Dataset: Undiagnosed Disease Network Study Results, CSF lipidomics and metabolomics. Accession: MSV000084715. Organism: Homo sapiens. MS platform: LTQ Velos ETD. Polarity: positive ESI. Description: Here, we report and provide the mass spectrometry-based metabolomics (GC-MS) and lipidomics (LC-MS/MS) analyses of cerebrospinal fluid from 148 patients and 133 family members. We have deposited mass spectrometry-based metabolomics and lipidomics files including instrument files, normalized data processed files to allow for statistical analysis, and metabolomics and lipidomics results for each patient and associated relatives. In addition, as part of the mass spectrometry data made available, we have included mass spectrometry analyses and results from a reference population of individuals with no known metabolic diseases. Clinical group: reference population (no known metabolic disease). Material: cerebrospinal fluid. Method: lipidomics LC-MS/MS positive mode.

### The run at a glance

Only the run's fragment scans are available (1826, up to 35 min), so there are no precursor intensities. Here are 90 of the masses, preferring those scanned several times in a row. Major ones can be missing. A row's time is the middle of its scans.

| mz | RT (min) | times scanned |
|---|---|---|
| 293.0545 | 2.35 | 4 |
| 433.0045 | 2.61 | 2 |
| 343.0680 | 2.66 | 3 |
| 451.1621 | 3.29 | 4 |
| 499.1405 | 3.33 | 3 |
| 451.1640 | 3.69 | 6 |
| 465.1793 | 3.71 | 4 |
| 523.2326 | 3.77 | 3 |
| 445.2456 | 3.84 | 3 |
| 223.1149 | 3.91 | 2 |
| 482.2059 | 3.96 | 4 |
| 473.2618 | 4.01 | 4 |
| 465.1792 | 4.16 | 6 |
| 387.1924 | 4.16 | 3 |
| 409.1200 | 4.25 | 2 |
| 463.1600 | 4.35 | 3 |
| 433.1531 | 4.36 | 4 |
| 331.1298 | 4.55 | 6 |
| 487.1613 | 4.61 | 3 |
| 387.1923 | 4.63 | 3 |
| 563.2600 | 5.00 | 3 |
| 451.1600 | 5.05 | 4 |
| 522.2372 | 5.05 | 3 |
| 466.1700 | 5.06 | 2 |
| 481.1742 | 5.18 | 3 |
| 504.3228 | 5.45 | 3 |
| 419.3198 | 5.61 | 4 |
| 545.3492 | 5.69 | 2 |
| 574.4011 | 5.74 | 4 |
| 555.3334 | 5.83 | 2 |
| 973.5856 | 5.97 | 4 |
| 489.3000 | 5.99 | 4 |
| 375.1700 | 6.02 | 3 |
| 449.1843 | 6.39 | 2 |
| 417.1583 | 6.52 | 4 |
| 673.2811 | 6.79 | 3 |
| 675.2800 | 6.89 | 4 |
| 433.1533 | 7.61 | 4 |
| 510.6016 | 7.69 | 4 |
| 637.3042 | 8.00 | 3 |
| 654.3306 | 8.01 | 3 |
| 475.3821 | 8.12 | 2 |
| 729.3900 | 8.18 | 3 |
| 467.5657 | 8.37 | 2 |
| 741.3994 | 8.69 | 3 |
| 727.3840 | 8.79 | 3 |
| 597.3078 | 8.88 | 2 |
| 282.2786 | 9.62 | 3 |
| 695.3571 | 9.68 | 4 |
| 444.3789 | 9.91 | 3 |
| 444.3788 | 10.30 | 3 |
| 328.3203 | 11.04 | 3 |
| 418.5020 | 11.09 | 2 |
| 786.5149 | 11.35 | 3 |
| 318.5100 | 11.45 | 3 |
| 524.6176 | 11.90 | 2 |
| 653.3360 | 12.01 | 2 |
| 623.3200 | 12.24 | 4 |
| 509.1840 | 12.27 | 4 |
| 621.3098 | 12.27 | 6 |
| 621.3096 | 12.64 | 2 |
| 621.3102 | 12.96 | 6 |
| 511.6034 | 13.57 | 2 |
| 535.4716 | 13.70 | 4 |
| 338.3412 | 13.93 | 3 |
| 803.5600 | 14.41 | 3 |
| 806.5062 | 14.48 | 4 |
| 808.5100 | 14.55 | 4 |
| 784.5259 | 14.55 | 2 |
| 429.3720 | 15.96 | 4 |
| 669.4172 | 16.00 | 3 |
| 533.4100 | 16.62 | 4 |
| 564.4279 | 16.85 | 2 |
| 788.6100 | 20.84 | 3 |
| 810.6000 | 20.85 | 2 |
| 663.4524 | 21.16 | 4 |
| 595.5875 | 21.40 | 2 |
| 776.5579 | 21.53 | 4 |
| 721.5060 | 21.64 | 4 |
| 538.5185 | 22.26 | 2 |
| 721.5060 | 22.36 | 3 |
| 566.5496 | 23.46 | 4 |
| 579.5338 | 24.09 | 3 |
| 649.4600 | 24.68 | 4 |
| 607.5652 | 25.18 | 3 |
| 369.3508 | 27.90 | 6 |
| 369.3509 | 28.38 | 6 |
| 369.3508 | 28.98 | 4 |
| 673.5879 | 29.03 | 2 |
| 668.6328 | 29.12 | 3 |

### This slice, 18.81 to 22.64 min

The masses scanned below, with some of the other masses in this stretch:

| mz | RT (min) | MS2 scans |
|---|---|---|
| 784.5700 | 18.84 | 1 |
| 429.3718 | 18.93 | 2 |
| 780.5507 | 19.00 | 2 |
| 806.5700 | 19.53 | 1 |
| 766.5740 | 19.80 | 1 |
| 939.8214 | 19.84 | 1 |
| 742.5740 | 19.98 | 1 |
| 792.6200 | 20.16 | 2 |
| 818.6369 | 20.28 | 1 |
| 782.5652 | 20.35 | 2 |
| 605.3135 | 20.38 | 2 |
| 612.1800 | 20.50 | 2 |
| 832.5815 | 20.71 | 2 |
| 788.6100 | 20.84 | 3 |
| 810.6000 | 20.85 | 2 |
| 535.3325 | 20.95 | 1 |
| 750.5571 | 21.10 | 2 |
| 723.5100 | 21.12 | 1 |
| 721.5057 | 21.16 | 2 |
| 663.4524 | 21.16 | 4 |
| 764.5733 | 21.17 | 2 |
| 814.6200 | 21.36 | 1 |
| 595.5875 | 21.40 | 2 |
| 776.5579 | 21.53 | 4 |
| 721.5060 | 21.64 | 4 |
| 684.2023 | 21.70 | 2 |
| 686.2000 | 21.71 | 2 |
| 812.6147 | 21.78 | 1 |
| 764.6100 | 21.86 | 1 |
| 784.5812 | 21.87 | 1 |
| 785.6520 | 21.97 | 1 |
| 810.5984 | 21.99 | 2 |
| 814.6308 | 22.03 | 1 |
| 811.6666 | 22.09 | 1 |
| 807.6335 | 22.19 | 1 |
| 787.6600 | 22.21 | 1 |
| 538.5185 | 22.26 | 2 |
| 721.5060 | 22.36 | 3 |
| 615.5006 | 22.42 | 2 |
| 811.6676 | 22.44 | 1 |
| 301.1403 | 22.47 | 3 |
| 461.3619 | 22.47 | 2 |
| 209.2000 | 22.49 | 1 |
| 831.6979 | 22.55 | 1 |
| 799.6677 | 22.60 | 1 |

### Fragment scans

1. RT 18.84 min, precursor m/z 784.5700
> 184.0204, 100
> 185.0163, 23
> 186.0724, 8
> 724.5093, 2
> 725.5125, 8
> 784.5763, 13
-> Ion formula probably C42H82NNaO8P+. What was isolated is the M+2 isotope of that ion.

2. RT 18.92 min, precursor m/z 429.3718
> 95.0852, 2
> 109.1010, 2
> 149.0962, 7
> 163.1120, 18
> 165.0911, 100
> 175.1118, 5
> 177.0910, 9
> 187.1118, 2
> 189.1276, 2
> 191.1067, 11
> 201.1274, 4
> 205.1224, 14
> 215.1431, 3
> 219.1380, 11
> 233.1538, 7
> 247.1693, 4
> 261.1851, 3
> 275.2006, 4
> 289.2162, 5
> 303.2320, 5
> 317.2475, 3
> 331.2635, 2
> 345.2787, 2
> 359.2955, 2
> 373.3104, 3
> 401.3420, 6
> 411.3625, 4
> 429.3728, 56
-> The ion is C29H49O2+. (p = 0.98).
Assigned peaks:
m/z 149.0962 C10H13O+
m/z 163.1120 C11H15O+
m/z 165.0911 C10H13O2+
m/z 175.1118 C12H15O+
m/z 177.0910 C11H13O2+
m/z 191.1067 C12H15O2+
m/z 205.1224 C13H17O2+
m/z 219.1380 C14H19O2+
m/z 233.1538 C15H21O2+
m/z 247.1693 C16H23O2+
m/z 289.2162 C19H29O2+
m/z 303.2320 C20H31O2+
m/z 401.3420 C27H45O2+ (C2H4 lost)
m/z 411.3625 C29H47O+ (H2O lost)
m/z 429.3728 C29H49O2+ (precursor)

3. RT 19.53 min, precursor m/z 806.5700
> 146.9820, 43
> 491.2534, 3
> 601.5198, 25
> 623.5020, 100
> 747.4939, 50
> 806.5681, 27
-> Ion formula probably C46H81NO8P+. This scan alone may not settle the call. (p = 0.78).
Assigned peaks:
m/z 601.5198 C39H69O4+
m/z 747.4939 C43H72O8P+ (C3H9N lost)
m/z 806.5681 C46H81NO8P+ (precursor)

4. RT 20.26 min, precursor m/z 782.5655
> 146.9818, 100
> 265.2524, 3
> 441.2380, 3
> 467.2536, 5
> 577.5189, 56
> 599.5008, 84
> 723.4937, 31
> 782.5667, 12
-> [M+Na]+ of PC 34:1, C42H82NO8P. (p = 0.97).
Assigned peaks:
m/z 146.9818 C2H5NaO4P+
m/z 467.2536 C23H41NaO6P+
m/z 599.5008 C37H68NaO4+
m/z 723.4937 C39H73NaO8P+ (C3H9N lost)
m/z 782.5667 C42H82NNaO8P+ (precursor)

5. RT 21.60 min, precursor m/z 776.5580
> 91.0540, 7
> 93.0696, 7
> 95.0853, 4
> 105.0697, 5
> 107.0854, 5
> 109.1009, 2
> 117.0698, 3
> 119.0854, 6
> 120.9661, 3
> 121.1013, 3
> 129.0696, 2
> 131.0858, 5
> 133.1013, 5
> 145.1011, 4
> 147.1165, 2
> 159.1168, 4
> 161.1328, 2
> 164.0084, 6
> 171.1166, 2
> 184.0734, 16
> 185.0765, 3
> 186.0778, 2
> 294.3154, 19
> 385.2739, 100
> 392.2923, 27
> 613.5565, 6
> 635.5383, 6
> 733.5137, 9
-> The ion is C45H79NO7P+. (p = 1.00).
Assigned peaks:
m/z 91.0540 C7H7+
m/z 93.0696 C7H9+
m/z 105.0697 C8H9+
m/z 107.0854 C8H11+
m/z 119.0854 C9H11+
m/z 131.0858 C10H11+
m/z 133.1013 C10H13+
m/z 184.0734 C5H15NO4P+
m/z 294.3154 C20H40N+
m/z 385.2739 C25H37O3+
m/z 392.2923 C20H43NO4P+
m/z 613.5565 C41H73O3+

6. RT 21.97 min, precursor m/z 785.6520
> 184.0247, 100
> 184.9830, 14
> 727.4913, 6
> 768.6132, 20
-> The ion is C45H90N2O6P+.

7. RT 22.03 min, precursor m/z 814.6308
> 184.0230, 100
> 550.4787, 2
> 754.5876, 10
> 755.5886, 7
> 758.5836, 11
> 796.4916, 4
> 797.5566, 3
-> The ion is C46H89NO8P+. This scan alone may not settle the call.

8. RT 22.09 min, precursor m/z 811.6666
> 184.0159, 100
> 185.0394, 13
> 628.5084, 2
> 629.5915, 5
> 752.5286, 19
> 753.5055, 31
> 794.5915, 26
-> C47H92N2O6P+; most likely C47H91N2O6P as [M+H]+. No structure assigned. (p = 0.93). Likely class: Sphingolipids. This scan alone may not settle the call.
Assigned peaks:
m/z 184.0159 C7H7NO3P+

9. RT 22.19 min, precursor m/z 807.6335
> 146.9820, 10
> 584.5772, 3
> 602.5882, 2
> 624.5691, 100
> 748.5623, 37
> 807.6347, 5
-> A weak lead: SM 40:2;O2, C45H89N2O6P, [M+Na]+. (p = 0.51).
Assigned peaks:
m/z 146.9820 C2H5NaO4P+
m/z 624.5691 C40H75NNaO2+
m/z 748.5623 C42H80NNaO6P+ (C3H9N lost)
m/z 807.6347 C45H89N2NaO6P+ (precursor)

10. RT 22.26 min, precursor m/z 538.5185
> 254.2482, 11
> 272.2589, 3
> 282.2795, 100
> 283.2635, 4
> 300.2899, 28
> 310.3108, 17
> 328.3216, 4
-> C34H68NO3+; most likely C34H67NO3 as [M+H]+. No structure assigned. (p = 0.98). Likely class: Fatty Acyls.
Candidates for C34H67NO3 [M+H]+, with the chance of each:
25% 2-(hexadecanoylamino)ethyl hexadecanoate, CCCCCCCCCCCCCCCC(=O)NCCOC(=O)CCCCCCCCCCCCCCC
6% N-hexadecanoyl-N-(2-hydroxyethyl)hexadecanamide, CCCCCCCCCCCCCCCC(=O)N(CCO)C(=O)CCCCCCCCCCCCCCC
69% other
Assigned peaks:
m/z 254.2482 C16H32NO+
m/z 282.2795 C18H36NO+
m/z 283.2635 C18H35O2+
m/z 300.2899 C18H38NO2+
m/z 310.3108 C20H40NO+
m/z 328.3216 C20H42NO2+

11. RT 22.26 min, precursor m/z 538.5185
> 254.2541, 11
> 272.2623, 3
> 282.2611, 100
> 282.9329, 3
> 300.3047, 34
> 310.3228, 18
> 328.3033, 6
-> Ion formula probably C34H68NO3+. Some main peaks are unassigned, so the spectrum may be mixed.

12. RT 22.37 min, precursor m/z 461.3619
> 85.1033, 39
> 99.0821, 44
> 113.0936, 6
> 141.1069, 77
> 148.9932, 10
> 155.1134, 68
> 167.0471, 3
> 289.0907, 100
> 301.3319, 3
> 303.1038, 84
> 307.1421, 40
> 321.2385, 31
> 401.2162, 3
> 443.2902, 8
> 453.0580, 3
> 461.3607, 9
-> Ion formula probably C29H49O4+. This scan alone may not settle the call. Some main peaks are unassigned, so the spectrum may be mixed.

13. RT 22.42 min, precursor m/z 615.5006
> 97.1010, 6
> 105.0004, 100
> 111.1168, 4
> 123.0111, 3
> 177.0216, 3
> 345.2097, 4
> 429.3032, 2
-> C36H71O5S+; most likely C36H70O5S as [M+H]+. No structure assigned. (p = 0.97). Likely class: Carboxylic acids and derivatives.
Assigned peaks:
m/z 97.1010 C7H13+
m/z 105.0004 C3H5O2S+
m/z 111.1168 C8H15+

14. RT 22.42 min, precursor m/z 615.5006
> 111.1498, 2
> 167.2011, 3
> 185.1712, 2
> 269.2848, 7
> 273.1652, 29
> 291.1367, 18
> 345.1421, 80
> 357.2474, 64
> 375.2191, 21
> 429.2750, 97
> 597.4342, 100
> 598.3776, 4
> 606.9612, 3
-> The ion is C36H71O5S+. This scan alone may not settle the call. Some main peaks are unassigned, so the spectrum may be mixed.

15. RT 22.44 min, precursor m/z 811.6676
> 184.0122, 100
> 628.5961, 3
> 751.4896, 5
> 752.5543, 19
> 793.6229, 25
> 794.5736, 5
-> Ion formula probably C47H92N2O6P+. This scan alone may not settle the call.

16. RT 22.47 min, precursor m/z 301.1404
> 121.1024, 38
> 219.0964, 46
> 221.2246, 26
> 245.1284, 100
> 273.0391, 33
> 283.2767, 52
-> The ion is C16H22NaO4+. This ion alone may not settle the call.

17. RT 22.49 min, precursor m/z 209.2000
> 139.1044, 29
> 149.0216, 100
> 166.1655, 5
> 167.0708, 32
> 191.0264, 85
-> Ion formula probably C13H25N2+. This scan alone may not settle the call. Some main peaks are unassigned, so the spectrum may be mixed.

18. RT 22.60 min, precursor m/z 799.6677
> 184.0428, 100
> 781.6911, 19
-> The ion is C46H92N2O6P+. This scan alone may not settle the call.

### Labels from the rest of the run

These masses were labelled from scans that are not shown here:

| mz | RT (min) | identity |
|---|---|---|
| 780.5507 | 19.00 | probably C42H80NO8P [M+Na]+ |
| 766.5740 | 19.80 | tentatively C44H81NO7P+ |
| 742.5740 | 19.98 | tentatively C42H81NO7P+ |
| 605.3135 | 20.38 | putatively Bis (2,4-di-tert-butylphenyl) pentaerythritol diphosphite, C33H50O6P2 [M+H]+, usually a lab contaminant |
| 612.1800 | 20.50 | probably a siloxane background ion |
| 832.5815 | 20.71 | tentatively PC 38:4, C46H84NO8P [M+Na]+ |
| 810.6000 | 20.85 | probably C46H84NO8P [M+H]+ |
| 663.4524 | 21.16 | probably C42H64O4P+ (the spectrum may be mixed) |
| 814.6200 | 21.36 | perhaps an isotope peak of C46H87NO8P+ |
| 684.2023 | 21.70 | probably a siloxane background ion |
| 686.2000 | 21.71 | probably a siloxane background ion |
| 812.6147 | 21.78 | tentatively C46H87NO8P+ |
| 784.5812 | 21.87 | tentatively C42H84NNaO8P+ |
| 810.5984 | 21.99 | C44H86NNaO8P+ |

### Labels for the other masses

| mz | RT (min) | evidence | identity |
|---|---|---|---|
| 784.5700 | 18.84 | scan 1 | perhaps an isotope peak of C42H82NNaO8P+ |
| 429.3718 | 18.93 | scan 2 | C29H49O2+ |
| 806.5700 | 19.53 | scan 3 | tentatively C46H81NO8P+ |
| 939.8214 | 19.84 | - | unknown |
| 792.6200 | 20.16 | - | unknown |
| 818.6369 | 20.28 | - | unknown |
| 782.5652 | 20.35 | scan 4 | PC 34:1, C42H82NO8P [M+Na]+ |
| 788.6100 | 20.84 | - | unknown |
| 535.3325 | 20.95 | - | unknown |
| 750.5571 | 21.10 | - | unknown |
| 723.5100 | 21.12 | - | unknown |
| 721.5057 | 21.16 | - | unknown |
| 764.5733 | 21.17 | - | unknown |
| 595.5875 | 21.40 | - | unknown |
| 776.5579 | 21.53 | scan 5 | C45H79NO7P+ |
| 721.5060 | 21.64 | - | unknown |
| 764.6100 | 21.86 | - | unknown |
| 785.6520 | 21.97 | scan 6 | probably C45H90N2O6P+ |
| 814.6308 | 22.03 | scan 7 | probably C46H89NO8P+ |
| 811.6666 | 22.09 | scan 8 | probably C47H91N2O6P [M+H]+ |
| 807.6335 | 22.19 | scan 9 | tentatively SM 40:2;O2, C45H89N2O6P [M+Na]+ |
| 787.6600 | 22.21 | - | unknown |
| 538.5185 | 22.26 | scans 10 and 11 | probably C34H67NO3 [M+H]+ |
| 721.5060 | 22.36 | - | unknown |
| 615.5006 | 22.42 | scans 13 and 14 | probably C36H70O5S [M+H]+ |
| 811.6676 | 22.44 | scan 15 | tentatively C47H92N2O6P+ |
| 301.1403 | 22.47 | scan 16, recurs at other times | probably C16H22NaO4+ (perhaps background, or a peak's tail) |
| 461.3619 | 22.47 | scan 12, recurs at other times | tentatively C29H49O4+ (the spectrum may be mixed) (perhaps background, or a peak's tail) |
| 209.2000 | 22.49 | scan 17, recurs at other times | tentatively C13H25N2+ (the spectrum may be mixed) (perhaps background, or a peak's tail) |
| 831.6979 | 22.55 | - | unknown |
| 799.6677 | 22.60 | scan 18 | probably C46H92N2O6P+ |